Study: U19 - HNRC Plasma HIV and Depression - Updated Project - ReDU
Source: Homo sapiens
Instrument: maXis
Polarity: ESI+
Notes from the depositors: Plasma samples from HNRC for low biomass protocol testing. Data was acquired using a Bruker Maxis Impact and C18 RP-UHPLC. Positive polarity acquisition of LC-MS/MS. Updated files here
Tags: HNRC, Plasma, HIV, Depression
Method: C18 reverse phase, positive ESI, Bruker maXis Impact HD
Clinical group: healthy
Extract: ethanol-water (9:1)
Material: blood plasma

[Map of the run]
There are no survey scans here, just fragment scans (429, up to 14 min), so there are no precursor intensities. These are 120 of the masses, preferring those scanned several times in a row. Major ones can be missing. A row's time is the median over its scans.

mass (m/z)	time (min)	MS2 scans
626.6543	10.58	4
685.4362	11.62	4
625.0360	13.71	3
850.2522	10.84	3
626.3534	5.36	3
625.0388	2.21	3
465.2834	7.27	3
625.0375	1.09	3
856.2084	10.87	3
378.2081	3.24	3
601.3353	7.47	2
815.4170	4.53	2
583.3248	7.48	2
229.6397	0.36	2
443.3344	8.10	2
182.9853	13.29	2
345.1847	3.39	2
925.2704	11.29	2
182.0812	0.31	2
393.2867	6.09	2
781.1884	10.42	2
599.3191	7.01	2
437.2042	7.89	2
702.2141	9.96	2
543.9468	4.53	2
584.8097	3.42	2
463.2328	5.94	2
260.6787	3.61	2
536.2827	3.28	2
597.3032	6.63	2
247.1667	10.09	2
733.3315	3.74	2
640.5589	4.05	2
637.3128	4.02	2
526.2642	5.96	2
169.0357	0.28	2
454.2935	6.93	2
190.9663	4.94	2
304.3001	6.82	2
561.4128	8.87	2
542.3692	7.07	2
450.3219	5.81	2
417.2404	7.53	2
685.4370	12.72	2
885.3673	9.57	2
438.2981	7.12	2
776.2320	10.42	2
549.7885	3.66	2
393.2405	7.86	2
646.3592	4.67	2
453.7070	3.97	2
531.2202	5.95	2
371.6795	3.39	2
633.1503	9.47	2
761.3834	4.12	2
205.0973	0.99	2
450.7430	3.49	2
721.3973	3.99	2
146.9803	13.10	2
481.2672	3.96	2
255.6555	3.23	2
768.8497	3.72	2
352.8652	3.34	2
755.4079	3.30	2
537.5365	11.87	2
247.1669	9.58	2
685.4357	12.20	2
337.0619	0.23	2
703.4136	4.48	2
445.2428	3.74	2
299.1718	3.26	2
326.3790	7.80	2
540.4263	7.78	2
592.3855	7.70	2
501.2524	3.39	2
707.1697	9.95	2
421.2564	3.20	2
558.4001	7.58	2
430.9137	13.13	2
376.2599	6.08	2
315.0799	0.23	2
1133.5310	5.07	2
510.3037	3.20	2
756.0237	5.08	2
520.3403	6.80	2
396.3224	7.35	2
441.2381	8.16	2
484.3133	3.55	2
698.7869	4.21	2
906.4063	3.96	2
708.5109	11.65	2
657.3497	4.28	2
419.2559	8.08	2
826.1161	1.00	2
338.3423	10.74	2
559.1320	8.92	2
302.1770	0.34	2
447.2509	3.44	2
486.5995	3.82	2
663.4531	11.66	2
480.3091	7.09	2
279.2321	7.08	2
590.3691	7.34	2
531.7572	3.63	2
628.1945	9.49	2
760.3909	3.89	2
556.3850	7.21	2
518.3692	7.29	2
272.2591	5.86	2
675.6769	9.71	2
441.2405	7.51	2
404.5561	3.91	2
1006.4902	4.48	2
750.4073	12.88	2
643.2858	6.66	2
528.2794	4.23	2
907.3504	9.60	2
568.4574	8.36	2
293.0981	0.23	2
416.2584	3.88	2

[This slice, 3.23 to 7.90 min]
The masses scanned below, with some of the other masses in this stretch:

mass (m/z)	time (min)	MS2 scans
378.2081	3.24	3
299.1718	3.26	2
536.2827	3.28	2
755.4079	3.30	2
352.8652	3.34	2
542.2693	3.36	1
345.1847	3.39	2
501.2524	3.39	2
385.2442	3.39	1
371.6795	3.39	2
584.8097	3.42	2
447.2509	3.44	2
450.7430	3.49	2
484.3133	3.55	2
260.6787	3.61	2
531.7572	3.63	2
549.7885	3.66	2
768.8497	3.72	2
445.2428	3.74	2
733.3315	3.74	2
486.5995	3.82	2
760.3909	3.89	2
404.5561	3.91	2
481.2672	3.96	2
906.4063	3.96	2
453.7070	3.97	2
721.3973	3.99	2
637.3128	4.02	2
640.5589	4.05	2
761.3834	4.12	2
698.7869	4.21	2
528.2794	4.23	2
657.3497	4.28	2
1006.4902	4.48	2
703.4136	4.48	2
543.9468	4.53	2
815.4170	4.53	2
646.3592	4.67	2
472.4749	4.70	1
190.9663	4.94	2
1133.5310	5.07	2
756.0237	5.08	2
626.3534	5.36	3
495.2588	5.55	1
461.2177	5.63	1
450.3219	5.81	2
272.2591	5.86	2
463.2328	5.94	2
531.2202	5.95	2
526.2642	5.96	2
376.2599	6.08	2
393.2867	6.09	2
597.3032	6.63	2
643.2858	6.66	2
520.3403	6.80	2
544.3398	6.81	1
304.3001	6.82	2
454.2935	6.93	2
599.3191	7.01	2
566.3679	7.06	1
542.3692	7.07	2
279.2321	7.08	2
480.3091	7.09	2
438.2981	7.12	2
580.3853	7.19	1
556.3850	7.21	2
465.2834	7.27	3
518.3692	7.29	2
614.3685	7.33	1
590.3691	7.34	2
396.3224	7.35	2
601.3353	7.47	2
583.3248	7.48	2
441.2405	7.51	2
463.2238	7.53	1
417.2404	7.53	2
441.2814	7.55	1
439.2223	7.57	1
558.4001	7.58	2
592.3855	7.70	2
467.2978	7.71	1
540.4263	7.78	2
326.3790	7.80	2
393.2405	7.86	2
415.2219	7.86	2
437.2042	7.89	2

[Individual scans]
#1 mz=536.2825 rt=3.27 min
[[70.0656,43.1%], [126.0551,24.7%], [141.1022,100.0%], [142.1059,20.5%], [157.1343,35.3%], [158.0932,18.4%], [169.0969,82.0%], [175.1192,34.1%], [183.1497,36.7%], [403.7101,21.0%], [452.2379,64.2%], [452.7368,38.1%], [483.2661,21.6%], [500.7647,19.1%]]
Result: Fragments with one fitting formula: 157.1343 C8H17N2O+, 126.0551 C6H8NO2+, 70.0656 C4H8N+. No confident formula. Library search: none.

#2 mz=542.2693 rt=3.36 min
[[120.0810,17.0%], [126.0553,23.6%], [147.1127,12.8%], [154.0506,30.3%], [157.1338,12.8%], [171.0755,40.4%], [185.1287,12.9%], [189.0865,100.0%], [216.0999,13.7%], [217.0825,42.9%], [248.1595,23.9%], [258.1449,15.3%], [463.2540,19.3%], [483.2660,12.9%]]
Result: Fragments with one fitting formula: 157.1338 C8H17N2O+, 154.0506 C7H8NO3+, 147.1127 C6H15N2O2+, 126.0553 C6H8NO2+, 120.0810 C8H10N+. No confident formula. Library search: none.

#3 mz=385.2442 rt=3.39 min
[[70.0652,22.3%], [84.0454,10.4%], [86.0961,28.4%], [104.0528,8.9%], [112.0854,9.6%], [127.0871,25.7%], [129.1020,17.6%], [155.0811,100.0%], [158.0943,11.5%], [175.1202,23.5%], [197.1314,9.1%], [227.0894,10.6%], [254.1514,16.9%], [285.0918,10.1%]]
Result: Tentative composition C18H33N4O5+. Confidence 0.54.
Peaks: 70.0652 C4H8N+ | 84.0454 C4H6NO+ | 86.0961 C5H12N+ | 127.0871 C6H11N2O+ | 129.1020 C6H13N2O+ | 155.0811 C7H11N2O2+ | 227.0894 C9H13N3O4+•

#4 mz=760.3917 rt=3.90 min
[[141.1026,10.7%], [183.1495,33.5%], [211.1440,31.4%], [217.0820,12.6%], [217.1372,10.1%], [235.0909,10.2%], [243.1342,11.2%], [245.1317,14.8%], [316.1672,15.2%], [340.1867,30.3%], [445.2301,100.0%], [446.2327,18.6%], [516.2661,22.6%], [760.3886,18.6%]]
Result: Likely formula C33H57N7O11S ([M+H]+, ion C33H58N7O11S+). Confidence 0.73. Likely class: Polypeptides.
Peaks: 141.1026 C7H13N2O+ | 183.1495 C10H19N2O+ | 211.1440 C11H19N2O2+ | 217.0820 C8H13N2O5+ | 217.1372 C10H21N2OS+ | 235.0909 C12H15N2OS+ | 243.1342 C11H19N2O4+ | 445.2301 C19H33N4O8+ | 516.2661 C22H38N5O9+ | 760.3886 C33H58N7O11S+ precursor

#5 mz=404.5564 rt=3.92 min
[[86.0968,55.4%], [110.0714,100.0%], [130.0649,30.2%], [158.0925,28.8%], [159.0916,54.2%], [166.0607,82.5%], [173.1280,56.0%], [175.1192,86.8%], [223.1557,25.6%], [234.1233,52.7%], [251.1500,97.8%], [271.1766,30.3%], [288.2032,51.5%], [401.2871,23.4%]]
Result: Fragments with one fitting formula: 159.0916 C10H11N2+, 158.0925 C6H12N3O2+, 130.0649 C9H8N+, 110.0714 C5H8N3+, 86.0968 C5H12N+. No confident formula. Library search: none.

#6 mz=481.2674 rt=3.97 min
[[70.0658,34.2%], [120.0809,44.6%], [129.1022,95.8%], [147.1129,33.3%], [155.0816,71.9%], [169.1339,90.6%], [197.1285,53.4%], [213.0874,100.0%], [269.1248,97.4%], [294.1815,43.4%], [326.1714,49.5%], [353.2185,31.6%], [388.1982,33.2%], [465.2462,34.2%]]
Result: Fragments with one fitting formula: 169.1339 C9H17N2O+, 147.1129 C6H15N2O2+, 120.0809 C8H10N+, 70.0658 C4H8N+. No confident formula. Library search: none.

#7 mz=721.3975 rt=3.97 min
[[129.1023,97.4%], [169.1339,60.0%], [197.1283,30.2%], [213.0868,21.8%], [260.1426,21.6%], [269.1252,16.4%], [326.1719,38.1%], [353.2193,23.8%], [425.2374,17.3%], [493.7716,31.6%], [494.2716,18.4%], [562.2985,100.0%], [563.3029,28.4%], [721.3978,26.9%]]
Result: Fragments with one fitting formula: 169.1339 C9H17N2O+. No confident formula. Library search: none.

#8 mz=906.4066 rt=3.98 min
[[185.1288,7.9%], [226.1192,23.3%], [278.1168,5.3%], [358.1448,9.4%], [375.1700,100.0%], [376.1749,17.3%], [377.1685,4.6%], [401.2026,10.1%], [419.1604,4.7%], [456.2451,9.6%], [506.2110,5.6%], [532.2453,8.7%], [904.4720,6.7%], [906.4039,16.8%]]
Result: Tentatively CSCCC(NC(=O)C(CCC(N)=O)NC(=O)C1CCCN1C(=O)C(CCSC)NC(=O)C(CC(=O)O)NC(=O)C(NC(=O)C(CC(C)C)NC(=O)C(C)N)C(C)O)C(=O)O or a related isomer (C37H63N9O13S2, [M+H]+). Confidence 0.52.
Peaks: 185.1288 C9H17N2O2+ | 906.4039 C37H64N9O13S2+ precursor
Structure candidates for C37H63N9O13S2 [M+H]+, most likely first: CSCCC(NC(=O)C(CCC(N)=O)NC(=O)C1CCCN1C(=O)C(CCSC)NC(=O)C(CC(=O)O)NC(=O)C(NC(=O)C(CC(C)C)NC(=O)C(C)N)C(C)O)C(=O)O, p=0.40 | CSCCC(NC(=O)C(CCC(N)=O)NC(=O)C1CCCN1C(=O)C(CCSC)NC(=O)C(CC(=O)O)NC(=O)C(NC(=O)C(C)NC(=O)C(N)CC(C)C)C(C)O)C(=O)O (in silico), p=0.03 | something else, p=0.57

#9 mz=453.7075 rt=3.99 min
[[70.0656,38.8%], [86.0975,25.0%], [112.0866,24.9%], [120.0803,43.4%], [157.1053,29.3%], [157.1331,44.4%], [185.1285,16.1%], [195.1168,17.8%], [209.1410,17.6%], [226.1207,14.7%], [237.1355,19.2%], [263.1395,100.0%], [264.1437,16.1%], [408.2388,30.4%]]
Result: Fragments with one fitting formula: 120.0803 C8H10N+, 112.0866 C5H10N3+, 70.0656 C4H8N+. No confident formula. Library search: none.

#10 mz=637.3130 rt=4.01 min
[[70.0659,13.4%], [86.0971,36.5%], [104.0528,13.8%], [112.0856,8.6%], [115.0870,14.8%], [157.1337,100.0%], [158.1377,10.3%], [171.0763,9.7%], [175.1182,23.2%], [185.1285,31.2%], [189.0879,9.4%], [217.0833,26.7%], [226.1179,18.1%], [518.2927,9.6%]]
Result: Fragments with one fitting formula: 171.0763 C7H11N2O3+, 157.1337 C8H17N2O+, 115.0870 C5H11N2O+, 86.0971 C5H12N+, 70.0659 C4H8N+. No confident formula. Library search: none.

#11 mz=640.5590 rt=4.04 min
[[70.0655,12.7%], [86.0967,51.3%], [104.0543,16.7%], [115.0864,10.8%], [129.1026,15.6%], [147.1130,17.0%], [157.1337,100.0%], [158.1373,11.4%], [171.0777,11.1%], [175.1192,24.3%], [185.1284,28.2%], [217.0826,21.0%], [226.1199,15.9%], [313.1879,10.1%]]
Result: Fragments with one fitting formula: 147.1130 C6H15N2O2+, 129.1026 C6H13N2O+, 115.0864 C5H11N2O+, 86.0967 C5H12N+, 70.0655 C4H8N+. No confident formula. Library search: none.

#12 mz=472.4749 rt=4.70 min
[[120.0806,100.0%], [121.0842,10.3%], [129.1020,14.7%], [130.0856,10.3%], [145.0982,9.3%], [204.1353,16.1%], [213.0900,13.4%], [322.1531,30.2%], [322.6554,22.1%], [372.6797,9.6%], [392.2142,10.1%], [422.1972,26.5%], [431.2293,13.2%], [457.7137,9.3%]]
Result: Fragments with one fitting formula: 120.0806 C8H10N+. No confident formula. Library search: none.

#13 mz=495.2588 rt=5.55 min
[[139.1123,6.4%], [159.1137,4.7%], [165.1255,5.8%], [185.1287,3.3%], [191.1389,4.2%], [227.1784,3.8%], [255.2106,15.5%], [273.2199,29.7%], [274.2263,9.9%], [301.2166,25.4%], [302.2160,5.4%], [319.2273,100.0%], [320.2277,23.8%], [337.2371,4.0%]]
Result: Tentative composition C26H39O9+. Confidence 0.62.
Peaks: 139.1123 C9H15O+ | 255.2106 C19H27+ | 301.2166 C20H29O2+ loss of C6H10O7 | 319.2273 C20H31O3+ loss of C6H8O6 | 337.2371 C20H33O4+ loss of C6H6O5
Structure candidates for C26H38O9 [M+H]+, most likely first: CC12CCC3C(CCC4C(C)(C(=O)OC5OC(C(=O)O)C(O)C(O)C5O)CCCC34C)(CC1=O)C2 (in silico), p=0.11 | something else, p=0.89

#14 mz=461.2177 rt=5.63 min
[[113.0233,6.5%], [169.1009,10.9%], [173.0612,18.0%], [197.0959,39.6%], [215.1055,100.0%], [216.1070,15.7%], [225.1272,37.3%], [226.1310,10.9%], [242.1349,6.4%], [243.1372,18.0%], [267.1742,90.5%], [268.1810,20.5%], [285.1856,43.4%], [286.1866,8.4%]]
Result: Likely formula C25H32O8 ([M+H]+, ion C25H33O8+). Confidence 0.85.
Peaks: 113.0233 C5H5O3+ | 169.1009 C13H13+ | 197.0959 C14H13O+ | 225.1272 C16H17O+ | 243.1372 C16H19O2+ | 267.1742 C19H23O+ loss of C6H10O7 | 268.1810 C19H24O+• | 285.1856 C19H25O2+ loss of C6H8O6

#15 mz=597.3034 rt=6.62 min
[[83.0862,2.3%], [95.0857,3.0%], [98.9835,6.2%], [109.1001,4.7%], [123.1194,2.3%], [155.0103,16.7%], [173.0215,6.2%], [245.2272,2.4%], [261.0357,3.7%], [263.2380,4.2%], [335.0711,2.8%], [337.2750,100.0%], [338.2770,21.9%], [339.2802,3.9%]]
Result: A weak lead: LPI 18:2, C27H49O12P, [M+H]+. Confidence 0.67.
Peaks: 98.9835 H4O4P+ | 155.0103 C3H8O5P+ | 173.0215 C3H10O6P+ | 263.2380 C18H31O+ | 337.2750 C21H37O3+

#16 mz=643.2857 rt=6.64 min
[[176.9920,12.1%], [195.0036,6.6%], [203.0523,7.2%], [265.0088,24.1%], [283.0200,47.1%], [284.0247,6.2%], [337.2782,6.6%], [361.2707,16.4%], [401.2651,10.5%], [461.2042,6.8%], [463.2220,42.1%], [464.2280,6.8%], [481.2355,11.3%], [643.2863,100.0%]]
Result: A weak lead: LPI 20:4, C29H49O12P, [M+Na]+. Confidence 0.57.
Peaks: 176.9920 C3H7NaO5P+ | 195.0036 C3H9NaO6P+ | 203.0523 C6H12NaO6+ | 265.0088 C6H11NaO8P+ | 283.0200 C6H13NaO9P+ | 361.2707 C21H38NaO3+ | 463.2220 C23H37NaO6P+ loss of C6H12O6 | 643.2863 C29H49NaO12P+ precursor

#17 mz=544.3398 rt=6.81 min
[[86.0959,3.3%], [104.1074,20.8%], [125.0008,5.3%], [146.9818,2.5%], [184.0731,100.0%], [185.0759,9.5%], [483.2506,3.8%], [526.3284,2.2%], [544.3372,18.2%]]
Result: Probably LPC 20:4, C28H50NO7P, as [M+H]+. Confidence 0.89.
Peaks: 104.1074 C5H14NO+ | 125.0008 C2H6O4P+ | 184.0731 C5H15NO4P+ | 544.3372 C28H51NO7P+ precursor

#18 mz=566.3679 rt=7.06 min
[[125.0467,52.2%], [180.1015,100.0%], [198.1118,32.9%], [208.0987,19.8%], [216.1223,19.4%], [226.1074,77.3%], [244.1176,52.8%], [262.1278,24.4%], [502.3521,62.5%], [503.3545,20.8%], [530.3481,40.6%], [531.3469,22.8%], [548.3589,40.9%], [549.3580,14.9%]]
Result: Mass differences fit H2O to 548.3589, 2 H2O to 530.3481, CH2O2 + H2O to 502.3521. No confident formula. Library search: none.

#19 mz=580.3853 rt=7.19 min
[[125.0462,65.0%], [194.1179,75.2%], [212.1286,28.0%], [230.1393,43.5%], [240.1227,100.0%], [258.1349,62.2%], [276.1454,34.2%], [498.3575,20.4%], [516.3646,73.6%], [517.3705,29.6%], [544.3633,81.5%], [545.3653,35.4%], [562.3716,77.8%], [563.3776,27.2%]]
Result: Tentative composition C32H54NO8+. Confidence 0.69.
Peaks: 194.1179 C11H16NO2+ | 212.1286 C11H18NO3+ | 230.1393 C11H20NO4+ | 240.1227 C12H18NO4+ | 258.1349 C12H20NO5+ | 276.1454 C12H22NO6+ | 498.3575 C31H48NO4+ | 544.3633 C32H50NO6+ loss of 2 H2O | 562.3716 C32H52NO7+ loss of H2O

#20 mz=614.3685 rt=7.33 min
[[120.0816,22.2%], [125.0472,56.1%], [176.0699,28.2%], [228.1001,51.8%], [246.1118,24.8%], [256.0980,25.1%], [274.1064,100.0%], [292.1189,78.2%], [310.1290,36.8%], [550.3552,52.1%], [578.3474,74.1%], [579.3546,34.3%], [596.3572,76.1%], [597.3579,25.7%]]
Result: Tentative composition C35H52NO8+. Confidence 0.69.
Peaks: 120.0816 C8H10N+ | 125.0472 C6H7NO2+• | 176.0699 C10H10NO2+ | 228.1001 C11H16O5+• | 246.1118 C14H16NO3+ | 256.0980 C15H14NO3+ | 274.1064 C15H16NO4+ | 292.1189 C15H18NO5+ | 310.1290 C15H20NO6+ | 550.3552 C34H48NO5+ loss of CH2O2 + H2O | 578.3474 C35H48NO6+ loss of 2 H2O | 579.3546 C35H49NO6+• | 596.3572 C35H50NO7+ loss of H2O

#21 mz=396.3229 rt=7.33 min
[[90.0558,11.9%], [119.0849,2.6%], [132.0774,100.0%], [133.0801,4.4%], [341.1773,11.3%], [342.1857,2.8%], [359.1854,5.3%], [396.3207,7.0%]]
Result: Tentative composition C22H42N3O3+. Confidence 0.53. Likely class: Carboxylic acids and derivatives.
Peaks: 90.0558 C3H8NO2+ | 132.0774 C4H10N3O2+ | 396.3207 C22H42N3O3+ precursor

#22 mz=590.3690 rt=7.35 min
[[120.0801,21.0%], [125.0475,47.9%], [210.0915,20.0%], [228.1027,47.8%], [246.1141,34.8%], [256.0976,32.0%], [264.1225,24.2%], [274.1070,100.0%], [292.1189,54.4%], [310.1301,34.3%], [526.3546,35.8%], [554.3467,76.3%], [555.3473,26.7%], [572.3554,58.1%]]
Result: Tentative composition C33H52NO8+. Confidence 0.67.
Peaks: 120.0801 C8H10N+ | 125.0475 C6H7NO2+• | 210.0915 C14H12NO+ | 228.1027 C14H14NO2+ | 256.0976 C15H14NO3+ | 264.1225 C14H18NO4+ | 274.1070 C15H16NO4+ | 292.1189 C15H18NO5+ | 310.1301 C15H20NO6+ | 526.3546 C32H48NO5+ loss of CH2O2 + H2O | 554.3467 C33H48NO6+ loss of 2 H2O

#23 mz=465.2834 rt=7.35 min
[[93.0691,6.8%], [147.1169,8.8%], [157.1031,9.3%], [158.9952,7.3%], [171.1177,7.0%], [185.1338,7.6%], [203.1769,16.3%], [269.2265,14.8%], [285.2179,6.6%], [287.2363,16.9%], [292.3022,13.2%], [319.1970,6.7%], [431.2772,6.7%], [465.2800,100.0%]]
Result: Fragments with one fitting formula: 171.1177 C13H15+, 147.1169 C11H15+. No confident formula. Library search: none.

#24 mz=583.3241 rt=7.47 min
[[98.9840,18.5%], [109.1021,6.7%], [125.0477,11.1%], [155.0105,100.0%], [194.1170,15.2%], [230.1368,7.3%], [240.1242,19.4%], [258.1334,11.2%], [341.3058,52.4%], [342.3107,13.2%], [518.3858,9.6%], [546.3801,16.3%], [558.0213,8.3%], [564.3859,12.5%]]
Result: A weak lead: LPI 18:0, C27H53O12P, [M+H-H2O]+. Confidence 0.68.
Peaks: 98.9840 H4O4P+ | 109.1021 C8H13+ | 155.0105 C3H8O5P+ | 341.3058 C21H41O3+

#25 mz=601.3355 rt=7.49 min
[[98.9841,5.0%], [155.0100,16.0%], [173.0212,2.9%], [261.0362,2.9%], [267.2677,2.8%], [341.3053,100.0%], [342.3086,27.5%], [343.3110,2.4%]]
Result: Probably LPI 18:0, C27H53O12P, as [M+H]+. Confidence 0.78.
Peaks: 98.9841 H4O4P+ | 155.0100 C3H8O5P+ | 341.3053 C21H41O3+

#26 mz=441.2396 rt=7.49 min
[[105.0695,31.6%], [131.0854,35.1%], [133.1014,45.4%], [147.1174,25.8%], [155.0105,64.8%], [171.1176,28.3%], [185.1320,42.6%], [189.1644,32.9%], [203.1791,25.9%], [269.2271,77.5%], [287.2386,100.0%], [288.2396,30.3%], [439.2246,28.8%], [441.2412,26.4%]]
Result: Fragments with one fitting formula: 171.1176 C13H15+, 147.1174 C11H15+, 133.1014 C10H13+, 131.0854 C10H11+, 105.0695 C8H9+. No confident formula. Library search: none.

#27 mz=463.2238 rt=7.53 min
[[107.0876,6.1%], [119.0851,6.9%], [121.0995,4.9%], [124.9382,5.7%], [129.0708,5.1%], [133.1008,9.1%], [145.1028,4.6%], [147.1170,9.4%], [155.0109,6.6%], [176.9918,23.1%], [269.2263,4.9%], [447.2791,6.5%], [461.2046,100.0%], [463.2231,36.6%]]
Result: Fragments with one fitting formula: 147.1170 C11H15+, 133.1008 C10H13+, 129.0708 C10H9+, 119.0851 C9H11+. No confident formula. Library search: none.

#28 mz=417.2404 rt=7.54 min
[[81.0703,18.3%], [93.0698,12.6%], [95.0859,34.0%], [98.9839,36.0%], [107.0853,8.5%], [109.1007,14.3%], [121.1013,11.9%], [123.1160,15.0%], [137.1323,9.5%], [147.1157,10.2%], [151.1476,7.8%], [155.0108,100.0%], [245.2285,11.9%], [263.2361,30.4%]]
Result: Tentative composition C21H38O6P+. Confidence 0.64.
Peaks: 81.0703 C6H9+ | 93.0698 C7H9+ | 95.0859 C7H11+ | 98.9839 H4O4P+ | 107.0853 C8H11+ | 109.1007 C8H13+ | 121.1013 C9H13+ | 123.1160 C9H15+ | 137.1323 C10H17+ | 151.1476 C11H19+ | 155.0108 C3H8O5P+ | 263.2361 C18H31O+ loss of C3H7O5P
Structure candidates for C21H37O6P [M+H]+, most likely first: CPA(18:2(9Z,12Z)/0:0), CCCCCC=CCC=CCCCCCCCC(=O)OCC1COP(=O)(O)O1, p=0.43 | something else, p=0.57

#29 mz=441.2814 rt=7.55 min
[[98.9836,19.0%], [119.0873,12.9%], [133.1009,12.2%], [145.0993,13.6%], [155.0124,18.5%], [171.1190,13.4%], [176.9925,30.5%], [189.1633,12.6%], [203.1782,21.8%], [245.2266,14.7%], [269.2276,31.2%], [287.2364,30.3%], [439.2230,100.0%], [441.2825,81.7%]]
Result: Fragments with one fitting formula: 133.1009 C10H13+. No confident formula. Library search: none.

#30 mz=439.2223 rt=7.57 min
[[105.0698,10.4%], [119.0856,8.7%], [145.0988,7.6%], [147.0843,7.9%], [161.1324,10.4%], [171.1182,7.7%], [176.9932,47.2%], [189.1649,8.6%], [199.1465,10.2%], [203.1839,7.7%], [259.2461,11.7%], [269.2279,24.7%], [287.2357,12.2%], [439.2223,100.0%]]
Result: Fragments with one fitting formula: 161.1324 C12H17+, 119.0856 C9H11+, 105.0698 C8H9+. No confident formula. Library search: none.

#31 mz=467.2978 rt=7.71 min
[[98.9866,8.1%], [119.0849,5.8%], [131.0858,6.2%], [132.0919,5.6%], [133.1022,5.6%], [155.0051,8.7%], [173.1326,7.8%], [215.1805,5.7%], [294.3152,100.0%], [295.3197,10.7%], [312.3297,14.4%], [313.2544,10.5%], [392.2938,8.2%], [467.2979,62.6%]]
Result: Fragments with one fitting formula: 173.1326 C13H17+, 133.1022 C10H13+, 131.0858 C10H11+, 119.0849 C9H11+. No confident formula. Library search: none.

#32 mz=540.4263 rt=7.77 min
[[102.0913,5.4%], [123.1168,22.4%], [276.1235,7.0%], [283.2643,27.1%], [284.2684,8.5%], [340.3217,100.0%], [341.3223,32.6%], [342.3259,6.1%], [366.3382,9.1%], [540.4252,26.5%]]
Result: Likely formula C31H57NO6 ([M+H]+, ion C31H58NO6+). Confidence 0.81. Likely class: Fatty Acyls.
Peaks: 102.0913 C5H12NO+ | 123.1168 C9H15+ | 283.2643 C18H35O2+ | 340.3217 C21H42NO2+ | 366.3382 C23H44NO2+ loss of C8H14O4 | 540.4252 C31H58NO6+ precursor
Structure candidates for C31H57NO6 [M+H]+, most likely first: CCCCCCCCCCCCCCCC(=O)OCCN1C(C)(C)CC(OC(=O)CCC(=O)O)CC1(C)C (in silico), p=0.23 | something else, p=0.77

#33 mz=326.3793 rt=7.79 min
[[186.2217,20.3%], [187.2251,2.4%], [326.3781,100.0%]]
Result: Tentatively Didecyl-dimethylammonium, CCCCCCCCCC[N+](C)(C)CCCCCCCCCC or a related isomer (C22H48N, [M]+). Confidence 0.58. Likely class: Organonitrogen compounds. This scan alone may not settle the call.
Peaks: 186.2217 C12H28N+ loss of C10H20 | 326.3781 C22H48N+ precursor

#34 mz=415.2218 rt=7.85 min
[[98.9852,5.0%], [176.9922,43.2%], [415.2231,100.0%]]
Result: Tentative composition C19H37NaO6P+. Confidence 0.74. Likely class: Glycerophospholipids.
Peaks: 98.9852 H4O4P+ | 176.9922 C3H7NaO5P+ | 415.2231 C19H37NaO6P+ precursor
Structure candidates for C19H37O6P [M+Na]+, most likely first: CPA(16:0/0:0), CCCCCCCCCCCCCCCC(=O)OCC1COP(=O)(O)O1, p=0.35 | something else, p=0.65

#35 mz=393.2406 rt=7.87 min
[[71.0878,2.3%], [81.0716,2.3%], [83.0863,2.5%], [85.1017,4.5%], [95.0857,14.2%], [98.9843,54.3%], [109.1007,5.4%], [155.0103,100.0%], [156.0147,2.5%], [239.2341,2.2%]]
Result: The ion is C19H38O6P+. Confidence 0.99. Likely class: Glycerophospholipids.
Peaks: 85.1017 C6H13+ | 95.0857 C7H11+ | 98.9843 H4O4P+ | 109.1007 C8H13+ | 155.0103 C3H8O5P+

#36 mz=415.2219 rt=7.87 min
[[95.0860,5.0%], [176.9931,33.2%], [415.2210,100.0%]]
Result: The ion is C19H37NaO6P+. Confidence 0.94. Likely class: Glycerophospholipids.
Peaks: 95.0860 C7H11+ | 176.9931 C3H7NaO5P+ | 415.2210 C19H37NaO6P+ precursor
Structure candidates for C19H37O6P [M+Na]+, most likely first: CPA(16:0/0:0), CCCCCCCCCCCCCCCC(=O)OCC1COP(=O)(O)O1, p=0.35 | something else, p=0.65

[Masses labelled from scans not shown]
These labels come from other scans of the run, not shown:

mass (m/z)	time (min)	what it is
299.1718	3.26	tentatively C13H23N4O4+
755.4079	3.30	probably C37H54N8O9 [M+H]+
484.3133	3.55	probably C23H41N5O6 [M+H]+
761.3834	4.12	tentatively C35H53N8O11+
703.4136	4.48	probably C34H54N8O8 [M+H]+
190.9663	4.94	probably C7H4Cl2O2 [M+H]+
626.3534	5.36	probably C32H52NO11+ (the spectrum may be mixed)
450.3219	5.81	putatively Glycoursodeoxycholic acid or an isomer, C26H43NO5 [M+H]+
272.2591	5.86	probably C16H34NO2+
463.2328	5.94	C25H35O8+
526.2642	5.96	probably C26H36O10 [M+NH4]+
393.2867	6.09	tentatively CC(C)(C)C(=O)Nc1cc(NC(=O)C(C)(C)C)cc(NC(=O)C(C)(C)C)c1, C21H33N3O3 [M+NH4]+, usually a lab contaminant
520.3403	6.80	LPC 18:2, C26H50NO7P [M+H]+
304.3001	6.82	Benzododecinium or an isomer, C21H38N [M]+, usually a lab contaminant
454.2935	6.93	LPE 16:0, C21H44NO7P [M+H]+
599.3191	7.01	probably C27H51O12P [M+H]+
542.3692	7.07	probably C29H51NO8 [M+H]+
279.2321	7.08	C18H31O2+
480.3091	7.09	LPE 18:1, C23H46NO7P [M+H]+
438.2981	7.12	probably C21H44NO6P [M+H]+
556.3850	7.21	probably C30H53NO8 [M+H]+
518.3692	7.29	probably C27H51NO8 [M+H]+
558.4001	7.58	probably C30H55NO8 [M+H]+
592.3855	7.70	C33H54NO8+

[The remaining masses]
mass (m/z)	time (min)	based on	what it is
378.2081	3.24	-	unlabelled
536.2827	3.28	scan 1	unlabelled
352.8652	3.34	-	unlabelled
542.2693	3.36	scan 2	unlabelled
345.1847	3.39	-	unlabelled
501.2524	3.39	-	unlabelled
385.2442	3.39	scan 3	tentatively C18H33N4O5+
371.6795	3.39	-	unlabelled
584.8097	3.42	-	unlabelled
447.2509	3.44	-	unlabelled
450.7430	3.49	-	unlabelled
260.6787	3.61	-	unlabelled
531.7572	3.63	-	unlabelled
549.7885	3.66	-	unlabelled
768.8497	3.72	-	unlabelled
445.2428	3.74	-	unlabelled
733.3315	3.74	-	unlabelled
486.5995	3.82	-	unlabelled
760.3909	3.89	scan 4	probably C33H57N7O11S [M+H]+
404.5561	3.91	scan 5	unlabelled
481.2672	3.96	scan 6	unlabelled
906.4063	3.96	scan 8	tentatively CSCCC(NC(=O)C(CCC(N)=O)NC(=O)C1CCCN1C(=O)C(CCSC)NC(=O)C(CC(=O)O)NC(=O)C(NC(=O)C(CC(C)C)NC(=O)C(C)N)C(C)O)C(=O)O or an isomer, C37H63N9O13S2 [M+H]+
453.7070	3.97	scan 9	unlabelled
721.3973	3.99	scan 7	unlabelled
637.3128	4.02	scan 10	unlabelled
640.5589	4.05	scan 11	unlabelled
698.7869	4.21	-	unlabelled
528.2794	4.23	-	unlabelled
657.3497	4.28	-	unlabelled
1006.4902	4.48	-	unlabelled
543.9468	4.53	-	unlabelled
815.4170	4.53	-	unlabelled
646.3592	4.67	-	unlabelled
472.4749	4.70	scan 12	unlabelled
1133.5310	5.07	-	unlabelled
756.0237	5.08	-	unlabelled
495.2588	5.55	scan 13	tentatively C26H39O9+
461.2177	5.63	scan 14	probably C25H32O8 [M+H]+
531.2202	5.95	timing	probably [M+Na]+ of the molecule that gives 526.2642 (C26H36O10)
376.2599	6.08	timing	probably [M+H]+ of the molecule that gives 393.2867 (C21H33N3O3), usually a lab contaminant
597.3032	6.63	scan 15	tentatively LPI 18:2, C27H49O12P [M+H]+
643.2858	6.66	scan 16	tentatively LPI 20:4, C29H49O12P [M+Na]+
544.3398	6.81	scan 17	likely LPC 20:4, C28H50NO7P [M+H]+
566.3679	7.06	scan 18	unlabelled
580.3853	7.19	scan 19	tentatively C32H54NO8+
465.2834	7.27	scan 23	unlabelled
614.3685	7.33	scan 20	tentatively C35H52NO8+
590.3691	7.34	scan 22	tentatively C33H52NO8+
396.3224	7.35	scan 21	tentatively C22H42N3O3+
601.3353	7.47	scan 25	likely LPI 18:0, C27H53O12P [M+H]+
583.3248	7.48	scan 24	tentatively LPI 18:0, C27H53O12P [M+H-H2O]+
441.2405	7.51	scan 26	unlabelled
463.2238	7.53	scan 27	unlabelled
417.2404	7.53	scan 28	tentatively C21H38O6P+
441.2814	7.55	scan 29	unlabelled
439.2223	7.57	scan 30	unlabelled
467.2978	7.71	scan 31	unlabelled
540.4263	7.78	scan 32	probably C31H57NO6 [M+H]+
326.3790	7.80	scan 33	tentatively Didecyl-dimethylammonium or an isomer, C22H48N [M]+, usually a lab contaminant
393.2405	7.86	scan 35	C19H38O6P+
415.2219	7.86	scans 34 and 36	tentatively C19H37NaO6P+
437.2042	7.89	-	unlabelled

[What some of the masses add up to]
- At 5.96 min, 2 masses probably come from one molecule, C26H36O10: 526.2642 [M+NH4]+ and 531.2202 [M+Na]+.
- At 6.09 min, 2 masses probably come from one molecule, tentatively CC(C)(C)C(=O)Nc1cc(NC(=O)C(C)(C)C)cc(NC(=O)C(C)(C)C)c1 (C21H33N3O3), usually a lab contaminant: 393.2867 [M+NH4]+ and 376.2599 [M+H]+.